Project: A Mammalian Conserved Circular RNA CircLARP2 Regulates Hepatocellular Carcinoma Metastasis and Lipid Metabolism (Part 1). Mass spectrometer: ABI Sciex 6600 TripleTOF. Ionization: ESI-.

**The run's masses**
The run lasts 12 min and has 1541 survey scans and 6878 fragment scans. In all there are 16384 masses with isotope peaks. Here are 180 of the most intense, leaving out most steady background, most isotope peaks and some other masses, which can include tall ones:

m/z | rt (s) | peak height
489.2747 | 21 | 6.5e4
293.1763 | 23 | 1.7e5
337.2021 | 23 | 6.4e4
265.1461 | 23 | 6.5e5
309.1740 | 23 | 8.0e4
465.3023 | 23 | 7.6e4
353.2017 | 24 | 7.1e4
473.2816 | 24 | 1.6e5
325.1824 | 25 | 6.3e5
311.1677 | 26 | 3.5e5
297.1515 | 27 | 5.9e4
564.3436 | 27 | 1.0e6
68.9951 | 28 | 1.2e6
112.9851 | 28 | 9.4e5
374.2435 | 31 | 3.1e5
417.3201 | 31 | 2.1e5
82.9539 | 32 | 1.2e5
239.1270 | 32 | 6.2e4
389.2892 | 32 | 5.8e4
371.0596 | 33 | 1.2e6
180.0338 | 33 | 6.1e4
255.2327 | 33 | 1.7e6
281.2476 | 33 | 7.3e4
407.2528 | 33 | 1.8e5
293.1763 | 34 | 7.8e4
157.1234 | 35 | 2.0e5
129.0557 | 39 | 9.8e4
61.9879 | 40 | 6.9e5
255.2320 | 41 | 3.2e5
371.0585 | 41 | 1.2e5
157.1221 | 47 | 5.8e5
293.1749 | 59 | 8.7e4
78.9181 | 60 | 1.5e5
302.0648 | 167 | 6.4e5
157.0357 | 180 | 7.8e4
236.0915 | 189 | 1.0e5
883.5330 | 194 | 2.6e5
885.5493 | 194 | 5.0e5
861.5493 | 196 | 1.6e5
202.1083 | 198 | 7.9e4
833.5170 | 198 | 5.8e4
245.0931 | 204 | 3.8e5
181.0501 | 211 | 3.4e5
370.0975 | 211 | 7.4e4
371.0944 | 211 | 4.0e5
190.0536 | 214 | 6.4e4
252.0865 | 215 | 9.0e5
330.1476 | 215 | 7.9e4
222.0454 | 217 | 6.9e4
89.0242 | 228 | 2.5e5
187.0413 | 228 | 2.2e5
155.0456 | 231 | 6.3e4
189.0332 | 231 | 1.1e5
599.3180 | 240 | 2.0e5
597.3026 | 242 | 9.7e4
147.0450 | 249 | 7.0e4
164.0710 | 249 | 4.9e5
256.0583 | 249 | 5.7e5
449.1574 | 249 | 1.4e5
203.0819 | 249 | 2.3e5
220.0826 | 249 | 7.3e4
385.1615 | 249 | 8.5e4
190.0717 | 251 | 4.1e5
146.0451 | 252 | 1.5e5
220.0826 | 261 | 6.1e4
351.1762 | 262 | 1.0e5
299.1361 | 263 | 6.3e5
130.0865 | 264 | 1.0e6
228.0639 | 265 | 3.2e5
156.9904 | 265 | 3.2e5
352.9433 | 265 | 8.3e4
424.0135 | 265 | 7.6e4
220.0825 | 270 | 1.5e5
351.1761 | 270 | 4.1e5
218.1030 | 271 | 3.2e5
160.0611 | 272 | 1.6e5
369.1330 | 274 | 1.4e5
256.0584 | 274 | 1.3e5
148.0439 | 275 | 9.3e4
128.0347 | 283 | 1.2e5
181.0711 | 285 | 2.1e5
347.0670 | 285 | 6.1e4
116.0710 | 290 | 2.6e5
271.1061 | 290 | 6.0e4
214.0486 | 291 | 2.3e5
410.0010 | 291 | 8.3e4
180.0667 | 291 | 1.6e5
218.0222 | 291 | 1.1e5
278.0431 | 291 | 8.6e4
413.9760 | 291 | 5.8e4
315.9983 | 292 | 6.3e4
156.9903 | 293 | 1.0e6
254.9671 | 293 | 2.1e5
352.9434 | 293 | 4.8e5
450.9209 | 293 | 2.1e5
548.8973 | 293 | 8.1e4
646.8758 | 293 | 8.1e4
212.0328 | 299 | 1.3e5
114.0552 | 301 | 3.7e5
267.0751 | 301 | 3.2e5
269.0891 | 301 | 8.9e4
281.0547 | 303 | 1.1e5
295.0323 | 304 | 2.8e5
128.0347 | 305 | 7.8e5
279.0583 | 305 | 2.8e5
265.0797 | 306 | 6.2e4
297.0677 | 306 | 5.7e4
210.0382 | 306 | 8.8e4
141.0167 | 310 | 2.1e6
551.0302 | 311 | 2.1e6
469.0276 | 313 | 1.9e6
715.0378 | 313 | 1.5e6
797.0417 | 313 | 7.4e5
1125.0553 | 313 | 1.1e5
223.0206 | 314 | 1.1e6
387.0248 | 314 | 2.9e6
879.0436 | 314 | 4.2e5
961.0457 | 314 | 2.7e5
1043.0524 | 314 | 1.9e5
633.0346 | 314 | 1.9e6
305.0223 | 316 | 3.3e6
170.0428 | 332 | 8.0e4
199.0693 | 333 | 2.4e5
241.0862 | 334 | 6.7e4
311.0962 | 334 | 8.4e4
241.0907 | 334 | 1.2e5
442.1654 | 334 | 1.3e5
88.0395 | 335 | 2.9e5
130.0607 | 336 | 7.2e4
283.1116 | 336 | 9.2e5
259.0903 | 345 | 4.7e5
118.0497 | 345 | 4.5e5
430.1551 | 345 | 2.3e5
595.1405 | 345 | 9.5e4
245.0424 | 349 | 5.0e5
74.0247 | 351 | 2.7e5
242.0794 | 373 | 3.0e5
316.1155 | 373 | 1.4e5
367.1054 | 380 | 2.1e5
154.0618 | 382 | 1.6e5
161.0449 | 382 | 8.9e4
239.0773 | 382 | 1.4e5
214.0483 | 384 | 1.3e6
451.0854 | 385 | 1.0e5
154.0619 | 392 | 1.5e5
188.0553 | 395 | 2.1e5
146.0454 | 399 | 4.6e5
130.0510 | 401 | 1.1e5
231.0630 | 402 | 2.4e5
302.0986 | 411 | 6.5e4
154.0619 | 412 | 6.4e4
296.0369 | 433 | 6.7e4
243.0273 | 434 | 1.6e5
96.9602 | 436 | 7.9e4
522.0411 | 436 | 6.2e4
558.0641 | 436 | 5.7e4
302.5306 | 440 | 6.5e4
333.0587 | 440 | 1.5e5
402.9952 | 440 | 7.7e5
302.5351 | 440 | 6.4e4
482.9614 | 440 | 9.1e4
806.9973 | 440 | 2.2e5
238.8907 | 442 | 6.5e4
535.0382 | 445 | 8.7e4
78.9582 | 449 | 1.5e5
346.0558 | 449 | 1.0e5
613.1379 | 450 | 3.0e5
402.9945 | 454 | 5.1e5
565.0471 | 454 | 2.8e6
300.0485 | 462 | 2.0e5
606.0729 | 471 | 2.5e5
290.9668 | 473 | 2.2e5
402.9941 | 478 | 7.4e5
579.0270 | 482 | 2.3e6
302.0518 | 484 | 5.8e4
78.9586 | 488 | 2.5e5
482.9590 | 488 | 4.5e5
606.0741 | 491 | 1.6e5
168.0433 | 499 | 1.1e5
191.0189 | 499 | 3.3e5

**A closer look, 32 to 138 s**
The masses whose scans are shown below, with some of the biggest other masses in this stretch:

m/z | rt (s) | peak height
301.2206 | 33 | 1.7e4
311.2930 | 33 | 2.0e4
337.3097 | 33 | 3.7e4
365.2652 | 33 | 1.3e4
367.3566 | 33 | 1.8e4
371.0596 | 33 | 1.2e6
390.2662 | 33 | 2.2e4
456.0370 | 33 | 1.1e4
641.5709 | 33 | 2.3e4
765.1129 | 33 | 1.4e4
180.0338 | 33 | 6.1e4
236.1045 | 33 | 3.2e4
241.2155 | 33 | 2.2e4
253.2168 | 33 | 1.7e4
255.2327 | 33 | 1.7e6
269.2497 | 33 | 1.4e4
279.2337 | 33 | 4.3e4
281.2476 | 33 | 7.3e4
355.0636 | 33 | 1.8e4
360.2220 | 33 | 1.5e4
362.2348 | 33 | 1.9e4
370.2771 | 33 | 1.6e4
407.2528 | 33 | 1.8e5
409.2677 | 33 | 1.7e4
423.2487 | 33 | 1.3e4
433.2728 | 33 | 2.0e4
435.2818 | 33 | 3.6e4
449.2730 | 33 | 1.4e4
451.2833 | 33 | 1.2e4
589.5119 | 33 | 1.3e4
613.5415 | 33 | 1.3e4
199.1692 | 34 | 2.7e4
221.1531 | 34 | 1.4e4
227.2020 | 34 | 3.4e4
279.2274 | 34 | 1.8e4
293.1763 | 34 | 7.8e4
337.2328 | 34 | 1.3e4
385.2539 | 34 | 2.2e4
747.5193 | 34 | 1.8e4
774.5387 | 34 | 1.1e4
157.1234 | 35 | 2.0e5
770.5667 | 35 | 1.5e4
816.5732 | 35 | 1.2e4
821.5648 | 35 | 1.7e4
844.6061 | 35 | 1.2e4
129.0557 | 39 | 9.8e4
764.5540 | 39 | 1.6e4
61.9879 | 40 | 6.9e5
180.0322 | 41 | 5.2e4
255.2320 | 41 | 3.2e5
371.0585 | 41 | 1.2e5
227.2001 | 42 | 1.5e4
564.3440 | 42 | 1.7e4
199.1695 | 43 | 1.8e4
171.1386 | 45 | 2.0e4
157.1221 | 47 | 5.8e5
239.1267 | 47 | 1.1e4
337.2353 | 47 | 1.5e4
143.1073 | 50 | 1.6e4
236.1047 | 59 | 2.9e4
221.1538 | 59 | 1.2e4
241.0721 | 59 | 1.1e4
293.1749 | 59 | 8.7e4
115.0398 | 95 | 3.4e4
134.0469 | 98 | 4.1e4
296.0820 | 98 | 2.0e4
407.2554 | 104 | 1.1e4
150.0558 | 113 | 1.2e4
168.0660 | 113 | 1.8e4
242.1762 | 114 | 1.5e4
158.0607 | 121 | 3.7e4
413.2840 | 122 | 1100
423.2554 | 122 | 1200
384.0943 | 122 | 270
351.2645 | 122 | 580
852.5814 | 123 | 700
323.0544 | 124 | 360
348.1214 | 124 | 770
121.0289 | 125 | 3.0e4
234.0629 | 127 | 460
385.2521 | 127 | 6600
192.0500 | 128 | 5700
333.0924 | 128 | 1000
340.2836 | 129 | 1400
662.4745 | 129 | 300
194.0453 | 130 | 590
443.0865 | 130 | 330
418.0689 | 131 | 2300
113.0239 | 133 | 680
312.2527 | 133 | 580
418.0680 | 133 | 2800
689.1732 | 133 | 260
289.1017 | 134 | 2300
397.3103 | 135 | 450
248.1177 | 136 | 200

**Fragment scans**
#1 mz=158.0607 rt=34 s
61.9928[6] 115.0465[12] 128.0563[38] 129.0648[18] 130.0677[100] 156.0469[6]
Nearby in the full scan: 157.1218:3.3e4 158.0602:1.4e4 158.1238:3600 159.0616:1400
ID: Likely formula C10H9NO ([M-H]-, ion C10H8NO-).
Candidates for C10H9NO [M-H]-, with the chance of each:
  Indole-3-acetaldehyde, O=CCc1c[nH]c2ccccc12, p=0.17
  Cc1[nH]c2ccccc2c1C=O, p=0.04
  2-(1H-indol-2-yl)acetaldehyde, O=CCc1cc2ccccc2[nH]1, p=0.03
  none of these, p=0.76
Fragment ions:
  m/z 130.0677 C9H8N- loss of CO

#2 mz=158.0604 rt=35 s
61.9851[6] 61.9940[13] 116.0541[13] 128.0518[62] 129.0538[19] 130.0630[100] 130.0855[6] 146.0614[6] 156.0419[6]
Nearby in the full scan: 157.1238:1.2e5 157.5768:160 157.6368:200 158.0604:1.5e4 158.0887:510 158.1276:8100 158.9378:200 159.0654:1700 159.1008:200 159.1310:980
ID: Composition C10H8NO-; not identified further. A better scan would help confirm this.

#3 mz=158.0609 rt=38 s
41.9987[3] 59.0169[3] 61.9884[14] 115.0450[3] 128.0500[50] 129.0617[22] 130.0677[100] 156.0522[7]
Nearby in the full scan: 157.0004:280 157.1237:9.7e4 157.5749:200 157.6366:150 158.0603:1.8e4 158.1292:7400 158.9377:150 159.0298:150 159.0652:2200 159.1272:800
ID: Composition C10H8NO-; not identified further.
Fragment ions:
  m/z 128.0500 C9H6N- loss of CH2O
  m/z 130.0677 C9H8N- loss of CO

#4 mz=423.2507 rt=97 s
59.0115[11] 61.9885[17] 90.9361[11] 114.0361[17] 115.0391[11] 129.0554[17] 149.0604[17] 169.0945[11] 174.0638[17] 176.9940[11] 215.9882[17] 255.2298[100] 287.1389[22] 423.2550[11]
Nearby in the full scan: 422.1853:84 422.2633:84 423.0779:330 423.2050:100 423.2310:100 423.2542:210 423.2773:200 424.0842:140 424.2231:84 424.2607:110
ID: Composition C20H40O7P-; not identified further. A better scan would help confirm this. The spectrum may be mixed.

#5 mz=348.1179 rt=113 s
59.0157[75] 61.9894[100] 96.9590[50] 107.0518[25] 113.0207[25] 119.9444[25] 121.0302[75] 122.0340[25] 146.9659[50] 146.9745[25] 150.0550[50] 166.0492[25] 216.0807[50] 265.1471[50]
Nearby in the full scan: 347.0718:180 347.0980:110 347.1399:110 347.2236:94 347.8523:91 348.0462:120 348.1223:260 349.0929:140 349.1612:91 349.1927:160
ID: Best ion formula, uncertain: C16H18N3O6-. A better scan would help confirm this. Much of the strong signal is not assigned to this ion.

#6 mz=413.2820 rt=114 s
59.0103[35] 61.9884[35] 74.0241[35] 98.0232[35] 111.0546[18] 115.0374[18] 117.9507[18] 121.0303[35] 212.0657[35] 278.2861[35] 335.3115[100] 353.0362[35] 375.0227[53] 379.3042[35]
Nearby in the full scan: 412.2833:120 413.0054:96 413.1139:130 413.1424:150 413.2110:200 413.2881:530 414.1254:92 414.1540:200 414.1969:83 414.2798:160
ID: Small ions: 74.0241 C2H4NO2-. Possible markers: 74.0241 (glycinate). Formula: undetermined. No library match.

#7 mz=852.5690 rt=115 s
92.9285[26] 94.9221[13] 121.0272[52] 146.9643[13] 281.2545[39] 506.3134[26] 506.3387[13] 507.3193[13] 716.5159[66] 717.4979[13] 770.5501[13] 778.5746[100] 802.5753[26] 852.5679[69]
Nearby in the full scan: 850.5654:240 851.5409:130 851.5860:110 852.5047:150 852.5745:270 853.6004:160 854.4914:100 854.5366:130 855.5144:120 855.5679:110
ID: Best ion formula, uncertain: C47H83NO10P-.
Fragment ions:
  m/z 506.3387 C29H49NO4P-
  m/z 778.5746 C45H81NO7P- loss of C2H2O3
  m/z 852.5679 C47H83NO10P- (precursor)

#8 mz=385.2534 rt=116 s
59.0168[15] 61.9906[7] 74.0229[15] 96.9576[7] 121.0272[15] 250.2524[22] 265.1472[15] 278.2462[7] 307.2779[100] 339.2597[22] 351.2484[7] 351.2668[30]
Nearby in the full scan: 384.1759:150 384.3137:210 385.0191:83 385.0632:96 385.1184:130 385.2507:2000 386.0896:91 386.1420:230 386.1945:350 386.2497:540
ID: Composition C20H37N2O3S-; not identified further.
Fragment ions:
  m/z 250.2524 C17H32N- loss of C3H5NO3S
  m/z 278.2462 C18H32NO- loss of C2H5NO2S
  m/z 307.2779 C19H35N2O- loss of CH2O2S
  m/z 351.2668 C20H35N2O3- loss of H2S

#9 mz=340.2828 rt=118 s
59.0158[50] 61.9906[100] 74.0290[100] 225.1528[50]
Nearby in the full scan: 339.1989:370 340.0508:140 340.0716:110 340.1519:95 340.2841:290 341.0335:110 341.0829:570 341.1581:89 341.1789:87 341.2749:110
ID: Best ion formula, uncertain: C20H38NO3-. A better scan would help confirm this. Much of the strong signal is not assigned to this ion. The spectrum may be mixed.

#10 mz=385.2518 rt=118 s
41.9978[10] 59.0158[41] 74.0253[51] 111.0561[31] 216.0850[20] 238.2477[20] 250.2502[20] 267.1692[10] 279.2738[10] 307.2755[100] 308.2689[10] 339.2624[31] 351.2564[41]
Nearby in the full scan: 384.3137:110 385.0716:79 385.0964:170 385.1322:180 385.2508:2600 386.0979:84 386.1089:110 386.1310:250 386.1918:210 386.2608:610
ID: Composition C20H37N2O3S-; not identified further.
Fragment ions:
  m/z 41.9978 CNO-
  m/z 74.0253 C2H4NO2-
  m/z 111.0561 C5H7N2O-
  m/z 267.1692 C14H23N2O3- loss of C6H14S
  m/z 307.2755 C19H35N2O- loss of CH2O2S
  m/z 339.2624 C19H35N2O3- loss of CH2S

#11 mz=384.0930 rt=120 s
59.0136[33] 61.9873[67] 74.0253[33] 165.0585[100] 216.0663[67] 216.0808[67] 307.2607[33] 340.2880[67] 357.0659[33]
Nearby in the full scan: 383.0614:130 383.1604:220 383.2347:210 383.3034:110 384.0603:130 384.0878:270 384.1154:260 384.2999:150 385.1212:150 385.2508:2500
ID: Best ion formula, uncertain: C16H19ClN3O6-. This ion alone may not settle the call.
Fragment ions:
  m/z 59.0136 C2H3O2-
  m/z 74.0253 C2H4NO2-
  m/z 216.0808 C10H15ClNO2- loss of C6H4N2O4

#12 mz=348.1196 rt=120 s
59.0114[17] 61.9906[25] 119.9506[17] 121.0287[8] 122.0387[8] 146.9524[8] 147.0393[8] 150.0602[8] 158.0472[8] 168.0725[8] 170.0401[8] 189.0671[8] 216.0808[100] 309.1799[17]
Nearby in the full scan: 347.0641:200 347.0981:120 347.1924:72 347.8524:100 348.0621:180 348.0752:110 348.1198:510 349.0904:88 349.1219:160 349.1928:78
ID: Best ion formula, uncertain: C16H18N3O6-. A better scan would help confirm this. The spectrum may be mixed.
Fragment ions:
  m/z 121.0287 C7H5O2-
  m/z 158.0472 C6H8NO4- loss of C10H10N2O2
  m/z 189.0671 C10H9N2O2- loss of C6H9NO4

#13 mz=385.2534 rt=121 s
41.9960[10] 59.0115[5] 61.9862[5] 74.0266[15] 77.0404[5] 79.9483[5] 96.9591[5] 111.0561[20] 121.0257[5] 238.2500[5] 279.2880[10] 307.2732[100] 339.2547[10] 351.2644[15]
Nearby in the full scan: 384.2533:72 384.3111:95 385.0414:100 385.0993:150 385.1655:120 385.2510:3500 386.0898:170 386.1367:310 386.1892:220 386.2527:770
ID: Composition C20H37N2O3S-; not identified further.
Fragment ions:
  m/z 77.0404 C6H5-
  m/z 111.0561 C5H7N2O-
  m/z 307.2732 C19H35N2O- loss of CH2O2S
  m/z 351.2644 C20H35N2O3- loss of H2S

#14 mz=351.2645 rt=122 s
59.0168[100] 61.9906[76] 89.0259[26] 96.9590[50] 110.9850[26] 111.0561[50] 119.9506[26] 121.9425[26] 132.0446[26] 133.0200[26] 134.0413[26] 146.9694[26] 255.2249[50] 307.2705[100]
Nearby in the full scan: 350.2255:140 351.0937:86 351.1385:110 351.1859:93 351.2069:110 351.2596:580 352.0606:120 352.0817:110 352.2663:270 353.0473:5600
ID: Best ion formula, uncertain: C20H35N2O3-. May be an in-source fragment. Much of the strong signal is not assigned to this ion.

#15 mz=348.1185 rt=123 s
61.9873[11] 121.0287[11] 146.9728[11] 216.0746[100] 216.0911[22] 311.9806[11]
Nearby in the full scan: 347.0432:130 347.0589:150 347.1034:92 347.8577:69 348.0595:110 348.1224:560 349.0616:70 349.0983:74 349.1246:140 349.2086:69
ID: Best ion formula, uncertain: C16H18N3O6-. A better scan would help confirm this.
Fragment ions:
  m/z 121.0287 C7H5O2-

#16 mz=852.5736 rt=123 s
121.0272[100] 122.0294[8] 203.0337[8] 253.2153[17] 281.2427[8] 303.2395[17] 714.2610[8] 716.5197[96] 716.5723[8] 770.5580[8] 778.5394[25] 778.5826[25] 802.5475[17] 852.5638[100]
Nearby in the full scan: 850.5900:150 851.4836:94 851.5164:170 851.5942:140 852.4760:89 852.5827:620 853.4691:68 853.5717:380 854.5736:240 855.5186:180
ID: Best ion formula, uncertain: C45H84NNaO10P-. This ion alone may not settle the call.
Fragment ions:
  m/z 121.0272 C5H6NaO2-
  m/z 852.5638 C45H84NNaO10P- (precursor)

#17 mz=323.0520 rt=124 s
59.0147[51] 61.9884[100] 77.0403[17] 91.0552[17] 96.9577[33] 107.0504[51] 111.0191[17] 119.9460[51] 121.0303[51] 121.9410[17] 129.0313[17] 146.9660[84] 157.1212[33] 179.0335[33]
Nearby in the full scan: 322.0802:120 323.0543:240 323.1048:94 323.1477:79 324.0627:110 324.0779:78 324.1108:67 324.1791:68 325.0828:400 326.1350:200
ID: Small ions: 111.0191 C4H3N2O2-, 77.0403 C6H5-, 59.0147 C2H3O2-. Formula: undetermined. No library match. The spectrum may be mixed.

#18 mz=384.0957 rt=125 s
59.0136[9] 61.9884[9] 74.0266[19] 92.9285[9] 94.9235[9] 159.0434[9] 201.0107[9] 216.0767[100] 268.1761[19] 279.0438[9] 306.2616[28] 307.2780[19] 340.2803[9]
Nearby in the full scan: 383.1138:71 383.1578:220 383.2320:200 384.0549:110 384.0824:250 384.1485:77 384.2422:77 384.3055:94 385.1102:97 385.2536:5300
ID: Best ion formula, uncertain: C16H19ClN3O6-. This ion alone may not settle the call.
Fragment ions:
  m/z 59.0136 C2H3O2-
  m/z 201.0107 C12H6ClO- loss of C4H13N3O5
  m/z 279.0438 C14H12ClO4- loss of C2H7N3O2

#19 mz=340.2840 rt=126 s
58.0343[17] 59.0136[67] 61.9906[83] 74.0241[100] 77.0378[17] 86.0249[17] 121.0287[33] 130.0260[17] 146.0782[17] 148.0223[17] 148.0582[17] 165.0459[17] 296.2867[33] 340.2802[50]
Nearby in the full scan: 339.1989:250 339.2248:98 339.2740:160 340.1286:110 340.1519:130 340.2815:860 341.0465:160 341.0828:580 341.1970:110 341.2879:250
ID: Small ions: 86.0249 C3H4NO2-, 74.0241 C2H4NO2-, 59.0136 C2H3O2-. Possible markers: 74.0241 (glycinate). Formula: undetermined. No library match.

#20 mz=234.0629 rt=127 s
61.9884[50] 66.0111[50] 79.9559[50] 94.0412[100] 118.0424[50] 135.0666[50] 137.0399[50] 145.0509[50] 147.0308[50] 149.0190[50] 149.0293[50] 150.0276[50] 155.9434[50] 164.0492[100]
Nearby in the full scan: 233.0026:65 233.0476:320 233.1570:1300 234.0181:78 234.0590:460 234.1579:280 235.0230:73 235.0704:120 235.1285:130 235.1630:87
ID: Best ion formula, uncertain: C9H8N5O3-.
Fragment ions:
  m/z 94.0412 C4H4N3- loss of C5H4N2O3
  m/z 135.0666 C6H7N4- loss of C3HNO3
  m/z 145.0509 C7H5N4- loss of C2H3NO3

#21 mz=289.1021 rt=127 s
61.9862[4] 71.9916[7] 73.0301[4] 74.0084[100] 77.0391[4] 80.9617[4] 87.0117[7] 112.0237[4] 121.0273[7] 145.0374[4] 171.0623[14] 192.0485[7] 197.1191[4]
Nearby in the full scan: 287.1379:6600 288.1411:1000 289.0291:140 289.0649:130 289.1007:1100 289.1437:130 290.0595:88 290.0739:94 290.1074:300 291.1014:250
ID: Likely formula C15H18N2O2S ([M-H]-, ion C15H17N2O2S-).
Candidates for C15H18N2O2S [M-H]-, with the chance of each:
  CC1(C)CN2C(=O)C(NC(=O)Cc3ccccc3)C2S1 (in silico), p=0.20
  none of these, p=0.80
Fragment ions:
  m/z 71.9916 C2H2NS-
  m/z 74.0084 C2H4NS-
  m/z 192.0485 C10H10NOS- loss of C5H7NO

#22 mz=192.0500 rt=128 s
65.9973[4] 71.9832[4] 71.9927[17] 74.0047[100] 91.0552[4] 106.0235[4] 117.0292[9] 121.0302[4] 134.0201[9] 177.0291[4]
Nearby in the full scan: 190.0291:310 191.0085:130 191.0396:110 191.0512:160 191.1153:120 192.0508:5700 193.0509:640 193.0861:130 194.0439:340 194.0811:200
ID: Likely formula C10H11NOS ([M-H]-, ion C10H10NOS-). Likely class: Benzene and substituted derivatives.
Candidates for C10H11NOS [M-H]-, with the chance of each:
  N-ethanethioyl-2-phenylacetamide, CC(=S)NC(=O)Cc1ccccc1, p=0.20
  O=C(Cc1ccccc1)NC=CS (in silico), p=0.10
  none of these, p=0.70
Fragment ions:
  m/z 65.9973 C3NO- loss of C7H10S
  m/z 71.9927 C2H2NS- loss of C8H8O
  m/z 91.0552 C7H7- loss of C3H3NOS

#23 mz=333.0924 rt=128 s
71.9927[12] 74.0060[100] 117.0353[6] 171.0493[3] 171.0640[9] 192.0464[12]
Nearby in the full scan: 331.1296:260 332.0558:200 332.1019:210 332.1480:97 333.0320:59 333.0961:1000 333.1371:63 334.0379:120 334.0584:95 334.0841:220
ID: Level 2: Penicillin G | C16H18N2O4S | [M-H]- | S1C2C(N=C(O)Cc3ccccc3)C(=O)N2C(C(=O)O)C1(C)C.
Fragment ions:
  m/z 71.9927 C2H2NS-
  m/z 74.0060 C2H4NS-
  m/z 117.0353 C8H5O-

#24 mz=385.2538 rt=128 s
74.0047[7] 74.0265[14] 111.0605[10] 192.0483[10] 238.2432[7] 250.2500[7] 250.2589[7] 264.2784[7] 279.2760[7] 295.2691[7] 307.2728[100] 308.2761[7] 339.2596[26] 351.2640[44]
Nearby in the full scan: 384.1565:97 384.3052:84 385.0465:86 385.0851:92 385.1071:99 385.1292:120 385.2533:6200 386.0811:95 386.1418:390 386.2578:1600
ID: Composition C20H37N2O3S-; not identified further.
Fragment ions:
  m/z 192.0483 C10H10NOS-
  m/z 307.2728 C19H35N2O- loss of CH2O2S
  m/z 351.2640 C20H35N2O3- loss of H2S

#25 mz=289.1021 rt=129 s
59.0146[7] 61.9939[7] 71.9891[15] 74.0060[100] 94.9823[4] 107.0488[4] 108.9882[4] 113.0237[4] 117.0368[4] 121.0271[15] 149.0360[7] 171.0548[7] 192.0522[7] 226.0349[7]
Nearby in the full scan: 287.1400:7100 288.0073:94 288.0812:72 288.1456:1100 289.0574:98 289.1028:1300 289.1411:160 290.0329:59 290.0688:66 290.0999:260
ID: Likely formula C15H18N2O2S ([M-H]-, ion C15H17N2O2S-).
Candidates for C15H18N2O2S [M-H]-, with the chance of each:
  CC1(C)CN2C(=O)C(NC(=O)Cc3ccccc3)C2S1 (in silico), p=0.12
  none of these, p=0.88
Fragment ions:
  m/z 59.0146 C2H3O2-
  m/z 74.0060 C2H4NS-
  m/z 149.0360 C7H5N2O2- loss of C8H12S
  m/z 171.0548 C10H7N2O- loss of C5H10OS
  m/z 226.0349 C13H8NOS-

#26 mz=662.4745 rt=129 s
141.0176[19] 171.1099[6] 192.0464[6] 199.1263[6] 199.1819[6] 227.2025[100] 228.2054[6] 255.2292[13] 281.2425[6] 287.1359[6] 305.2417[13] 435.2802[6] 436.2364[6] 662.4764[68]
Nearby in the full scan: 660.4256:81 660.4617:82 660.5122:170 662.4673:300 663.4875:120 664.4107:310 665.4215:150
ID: Probably PE 30:0, C35H70NO8P, as [M-H]-.
Fragment ions:
  m/z 141.0176 C6H5O4-
  m/z 227.2025 C14H27O2-
  m/z 662.4764 C35H69NO8P- (precursor)

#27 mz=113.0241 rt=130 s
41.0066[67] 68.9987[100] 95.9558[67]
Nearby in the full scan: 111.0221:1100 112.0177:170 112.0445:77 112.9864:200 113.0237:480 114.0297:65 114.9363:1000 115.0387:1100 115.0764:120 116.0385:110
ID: Composition C5H5O3-; not identified further. A better scan would help confirm this. Much of the strong signal is not assigned to this ion.

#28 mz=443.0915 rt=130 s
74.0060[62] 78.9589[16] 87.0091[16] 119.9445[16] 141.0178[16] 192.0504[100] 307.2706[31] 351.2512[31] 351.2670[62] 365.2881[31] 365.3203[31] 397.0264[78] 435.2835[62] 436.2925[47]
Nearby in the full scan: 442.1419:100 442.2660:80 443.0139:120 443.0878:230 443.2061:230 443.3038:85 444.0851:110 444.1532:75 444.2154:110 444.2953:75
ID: Small ions: 87.0091 C3H3O3-. Formula: undetermined. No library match. The spectrum may be mixed.

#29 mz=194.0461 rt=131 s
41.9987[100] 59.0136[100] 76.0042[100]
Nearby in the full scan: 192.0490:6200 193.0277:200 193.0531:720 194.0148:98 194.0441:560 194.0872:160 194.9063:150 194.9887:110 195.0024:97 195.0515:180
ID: Best ion formula, uncertain: C10H10NOS-. The selected precursor is its M+2 isotope peak.

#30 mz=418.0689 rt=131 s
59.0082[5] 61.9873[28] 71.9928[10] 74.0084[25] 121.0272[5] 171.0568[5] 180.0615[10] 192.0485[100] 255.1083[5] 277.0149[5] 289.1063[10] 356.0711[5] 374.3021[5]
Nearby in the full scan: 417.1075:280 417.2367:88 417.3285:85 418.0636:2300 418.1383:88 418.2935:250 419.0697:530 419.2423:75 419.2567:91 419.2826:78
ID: Formula candidates: C16H15F3N3O5S- 0.33. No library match.

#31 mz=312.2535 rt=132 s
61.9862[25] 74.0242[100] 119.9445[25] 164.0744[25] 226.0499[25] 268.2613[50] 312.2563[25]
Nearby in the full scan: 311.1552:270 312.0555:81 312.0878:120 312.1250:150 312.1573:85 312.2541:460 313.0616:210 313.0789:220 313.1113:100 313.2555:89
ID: Best ion formula, uncertain: C18H34NO3-. The spectrum may be mixed.

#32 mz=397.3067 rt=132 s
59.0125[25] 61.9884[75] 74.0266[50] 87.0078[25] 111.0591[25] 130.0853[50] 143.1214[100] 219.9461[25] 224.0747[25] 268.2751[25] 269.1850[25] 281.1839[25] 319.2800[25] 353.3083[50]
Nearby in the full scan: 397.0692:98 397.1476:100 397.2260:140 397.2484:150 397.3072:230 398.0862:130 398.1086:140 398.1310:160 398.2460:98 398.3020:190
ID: Small ions: 87.0078 C3H3O3-, 59.0125 C2H3O2-. Formula: undetermined. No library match. The spectrum may be mixed.

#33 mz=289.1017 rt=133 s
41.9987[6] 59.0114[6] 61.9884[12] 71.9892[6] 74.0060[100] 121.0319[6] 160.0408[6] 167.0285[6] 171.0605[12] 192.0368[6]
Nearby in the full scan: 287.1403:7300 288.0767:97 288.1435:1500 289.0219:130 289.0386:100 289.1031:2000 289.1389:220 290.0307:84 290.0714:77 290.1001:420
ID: Composition C15H17N2O2S-; not identified further.
Fragment ions:
  m/z 41.9987 CNO-
  m/z 74.0060 C2H4NS-
  m/z 121.0319 C4H9O2S- loss of C11H8N2
  m/z 160.0408 C9H6NO2- loss of C6H11NS
  m/z 167.0285 C7H7N2OS- loss of C8H10O
  m/z 171.0605 C7H11N2OS- loss of C8H6O

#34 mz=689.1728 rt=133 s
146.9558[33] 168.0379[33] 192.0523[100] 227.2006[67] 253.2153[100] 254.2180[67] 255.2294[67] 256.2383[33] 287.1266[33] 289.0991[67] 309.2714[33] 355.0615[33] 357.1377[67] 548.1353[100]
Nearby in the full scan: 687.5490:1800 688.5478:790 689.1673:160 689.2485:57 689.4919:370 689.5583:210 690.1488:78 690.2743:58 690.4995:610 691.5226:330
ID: Composition C32H34N4NaO8S2-; not identified further. This ion alone may not settle the call.
Fragment ions:
  m/z 168.0379 C4H7N3NaO3-

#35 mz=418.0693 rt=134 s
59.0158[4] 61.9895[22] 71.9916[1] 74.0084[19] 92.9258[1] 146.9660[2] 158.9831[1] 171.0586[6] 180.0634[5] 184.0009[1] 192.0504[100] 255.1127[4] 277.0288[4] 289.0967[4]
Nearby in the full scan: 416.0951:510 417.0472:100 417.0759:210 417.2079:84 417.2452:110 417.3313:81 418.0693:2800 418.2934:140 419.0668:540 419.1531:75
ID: Formula candidates: C16H15F3N3O5S- 0.36. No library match.

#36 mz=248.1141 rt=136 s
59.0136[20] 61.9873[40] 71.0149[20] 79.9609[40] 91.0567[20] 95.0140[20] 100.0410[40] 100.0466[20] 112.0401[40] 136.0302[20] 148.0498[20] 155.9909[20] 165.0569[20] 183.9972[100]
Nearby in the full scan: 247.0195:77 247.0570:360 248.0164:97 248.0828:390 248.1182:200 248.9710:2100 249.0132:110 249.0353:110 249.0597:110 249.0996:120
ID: Small ions: 100.0410 C4H6NO2-, 71.0149 C3H3O2-, 59.0136 C2H3O2-. Formula: undetermined. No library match.

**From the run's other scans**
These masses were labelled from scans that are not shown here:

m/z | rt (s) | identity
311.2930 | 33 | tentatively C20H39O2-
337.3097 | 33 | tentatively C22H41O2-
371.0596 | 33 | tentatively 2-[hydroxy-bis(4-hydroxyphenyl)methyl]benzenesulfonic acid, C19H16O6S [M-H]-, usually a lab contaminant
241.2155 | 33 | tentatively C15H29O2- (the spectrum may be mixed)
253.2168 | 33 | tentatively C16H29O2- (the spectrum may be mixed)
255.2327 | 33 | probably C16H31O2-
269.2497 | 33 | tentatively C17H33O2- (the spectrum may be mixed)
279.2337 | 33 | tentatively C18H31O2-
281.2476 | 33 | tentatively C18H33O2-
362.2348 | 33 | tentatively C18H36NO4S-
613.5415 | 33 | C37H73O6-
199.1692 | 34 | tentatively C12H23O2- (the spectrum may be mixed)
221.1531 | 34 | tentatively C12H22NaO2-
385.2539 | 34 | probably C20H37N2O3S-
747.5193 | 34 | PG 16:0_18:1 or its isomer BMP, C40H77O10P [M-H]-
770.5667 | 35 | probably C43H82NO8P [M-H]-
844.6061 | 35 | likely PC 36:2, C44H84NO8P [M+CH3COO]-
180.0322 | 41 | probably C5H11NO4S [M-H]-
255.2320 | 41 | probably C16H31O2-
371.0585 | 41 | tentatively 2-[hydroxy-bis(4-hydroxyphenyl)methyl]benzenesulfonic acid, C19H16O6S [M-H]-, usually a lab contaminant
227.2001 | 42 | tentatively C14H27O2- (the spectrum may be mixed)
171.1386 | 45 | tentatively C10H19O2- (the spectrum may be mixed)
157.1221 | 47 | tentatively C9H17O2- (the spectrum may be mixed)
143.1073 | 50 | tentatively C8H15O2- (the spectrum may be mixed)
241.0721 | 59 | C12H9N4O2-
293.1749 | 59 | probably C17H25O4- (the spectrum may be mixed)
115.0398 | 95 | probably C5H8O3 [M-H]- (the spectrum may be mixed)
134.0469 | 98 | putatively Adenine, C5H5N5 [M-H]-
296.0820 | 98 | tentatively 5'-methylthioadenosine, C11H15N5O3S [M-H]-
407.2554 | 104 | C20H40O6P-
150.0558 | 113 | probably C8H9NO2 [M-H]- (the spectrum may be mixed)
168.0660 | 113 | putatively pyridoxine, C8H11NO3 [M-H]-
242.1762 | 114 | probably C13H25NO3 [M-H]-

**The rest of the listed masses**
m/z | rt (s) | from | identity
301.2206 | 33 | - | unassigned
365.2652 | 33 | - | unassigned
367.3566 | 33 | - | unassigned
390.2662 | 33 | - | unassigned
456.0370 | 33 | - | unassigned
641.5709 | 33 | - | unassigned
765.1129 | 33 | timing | probably [2M+Na-2H]- of the molecule that gives 371.0596 (C19H16O6S), usually a lab contaminant
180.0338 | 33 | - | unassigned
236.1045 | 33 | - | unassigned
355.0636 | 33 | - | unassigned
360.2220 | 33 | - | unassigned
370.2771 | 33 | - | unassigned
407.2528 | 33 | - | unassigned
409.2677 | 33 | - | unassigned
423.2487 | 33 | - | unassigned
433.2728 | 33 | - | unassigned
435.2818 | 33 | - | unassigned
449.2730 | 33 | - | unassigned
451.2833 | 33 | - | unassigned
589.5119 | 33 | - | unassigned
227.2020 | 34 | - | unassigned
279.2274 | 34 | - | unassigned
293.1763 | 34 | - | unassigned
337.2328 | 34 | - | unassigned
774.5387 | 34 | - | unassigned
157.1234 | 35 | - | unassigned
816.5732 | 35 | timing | probably [M+HCOO]- of the molecule that gives 770.5667 (C43H82NO8P)
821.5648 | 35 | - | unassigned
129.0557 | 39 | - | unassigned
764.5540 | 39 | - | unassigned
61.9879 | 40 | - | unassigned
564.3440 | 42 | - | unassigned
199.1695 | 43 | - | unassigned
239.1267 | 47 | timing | probably [M-H+CH3COONa]- of the molecule that gives 157.1221 (tentatively C9H18O2)
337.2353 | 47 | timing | probably [2M+Na-2H]- of the molecule that gives 157.1221 (tentatively C9H18O2)
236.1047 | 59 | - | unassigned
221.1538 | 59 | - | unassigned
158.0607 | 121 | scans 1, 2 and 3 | probably C10H9NO [M-H]-
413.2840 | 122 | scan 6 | unassigned
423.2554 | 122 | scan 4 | probably C20H40O7P- (the spectrum may be mixed)
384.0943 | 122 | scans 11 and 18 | tentatively C16H19ClN3O6-
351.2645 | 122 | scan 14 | tentatively C20H35N2O3- (the spectrum may be mixed)
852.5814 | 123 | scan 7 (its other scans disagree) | tentatively C47H83NO10P-
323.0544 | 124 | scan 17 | unassigned
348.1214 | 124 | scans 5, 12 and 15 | tentatively C16H18N3O6- (the spectrum may be mixed)
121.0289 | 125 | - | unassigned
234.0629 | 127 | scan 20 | tentatively C9H8N5O3-
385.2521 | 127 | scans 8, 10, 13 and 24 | C20H37N2O3S-
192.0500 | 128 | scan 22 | probably C10H11NOS [M-H]-
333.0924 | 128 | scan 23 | putatively Penicillin G, C16H18N2O4S [M-H]-
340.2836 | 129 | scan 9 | tentatively C20H38NO3- (the spectrum may be mixed)
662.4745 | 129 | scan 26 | likely PE 30:0, C35H70NO8P [M-H]-
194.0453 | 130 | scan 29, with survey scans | probably an isotope peak of 192.0486
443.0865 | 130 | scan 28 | unassigned
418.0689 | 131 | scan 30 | unassigned
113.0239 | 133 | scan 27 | probably C5H5O3- (the spectrum may be mixed)
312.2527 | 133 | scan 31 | tentatively C18H34NO3- (the spectrum may be mixed)
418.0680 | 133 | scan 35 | unassigned
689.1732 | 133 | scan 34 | probably C32H34N4NaO8S2-
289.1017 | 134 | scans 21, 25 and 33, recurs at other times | probably C15H18N2O2S [M-H]- (perhaps background, or a peak's tail)
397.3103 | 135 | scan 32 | unassigned
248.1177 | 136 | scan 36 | unassigned

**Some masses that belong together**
- At 33 s, 2 masses probably come from one molecule, tentatively 2-[hydroxy-bis(4-hydroxyphenyl)methyl]benzenesulfonic acid (C19H16O6S), usually a lab contaminant: 371.0596 [M-H]- and 765.1129 [2M+Na-2H]-.
- At 35 s, 2 masses probably come from one molecule, C43H82NO8P: 770.5667 [M-H]- and 816.5732 [M+HCOO]-.
- At 47 s, 3 masses probably come from one molecule, C9H18O2: 157.1221 [M-H]-, 239.1267 [M-H+CH3COONa]- and 337.2353 [2M+Na-2H]-.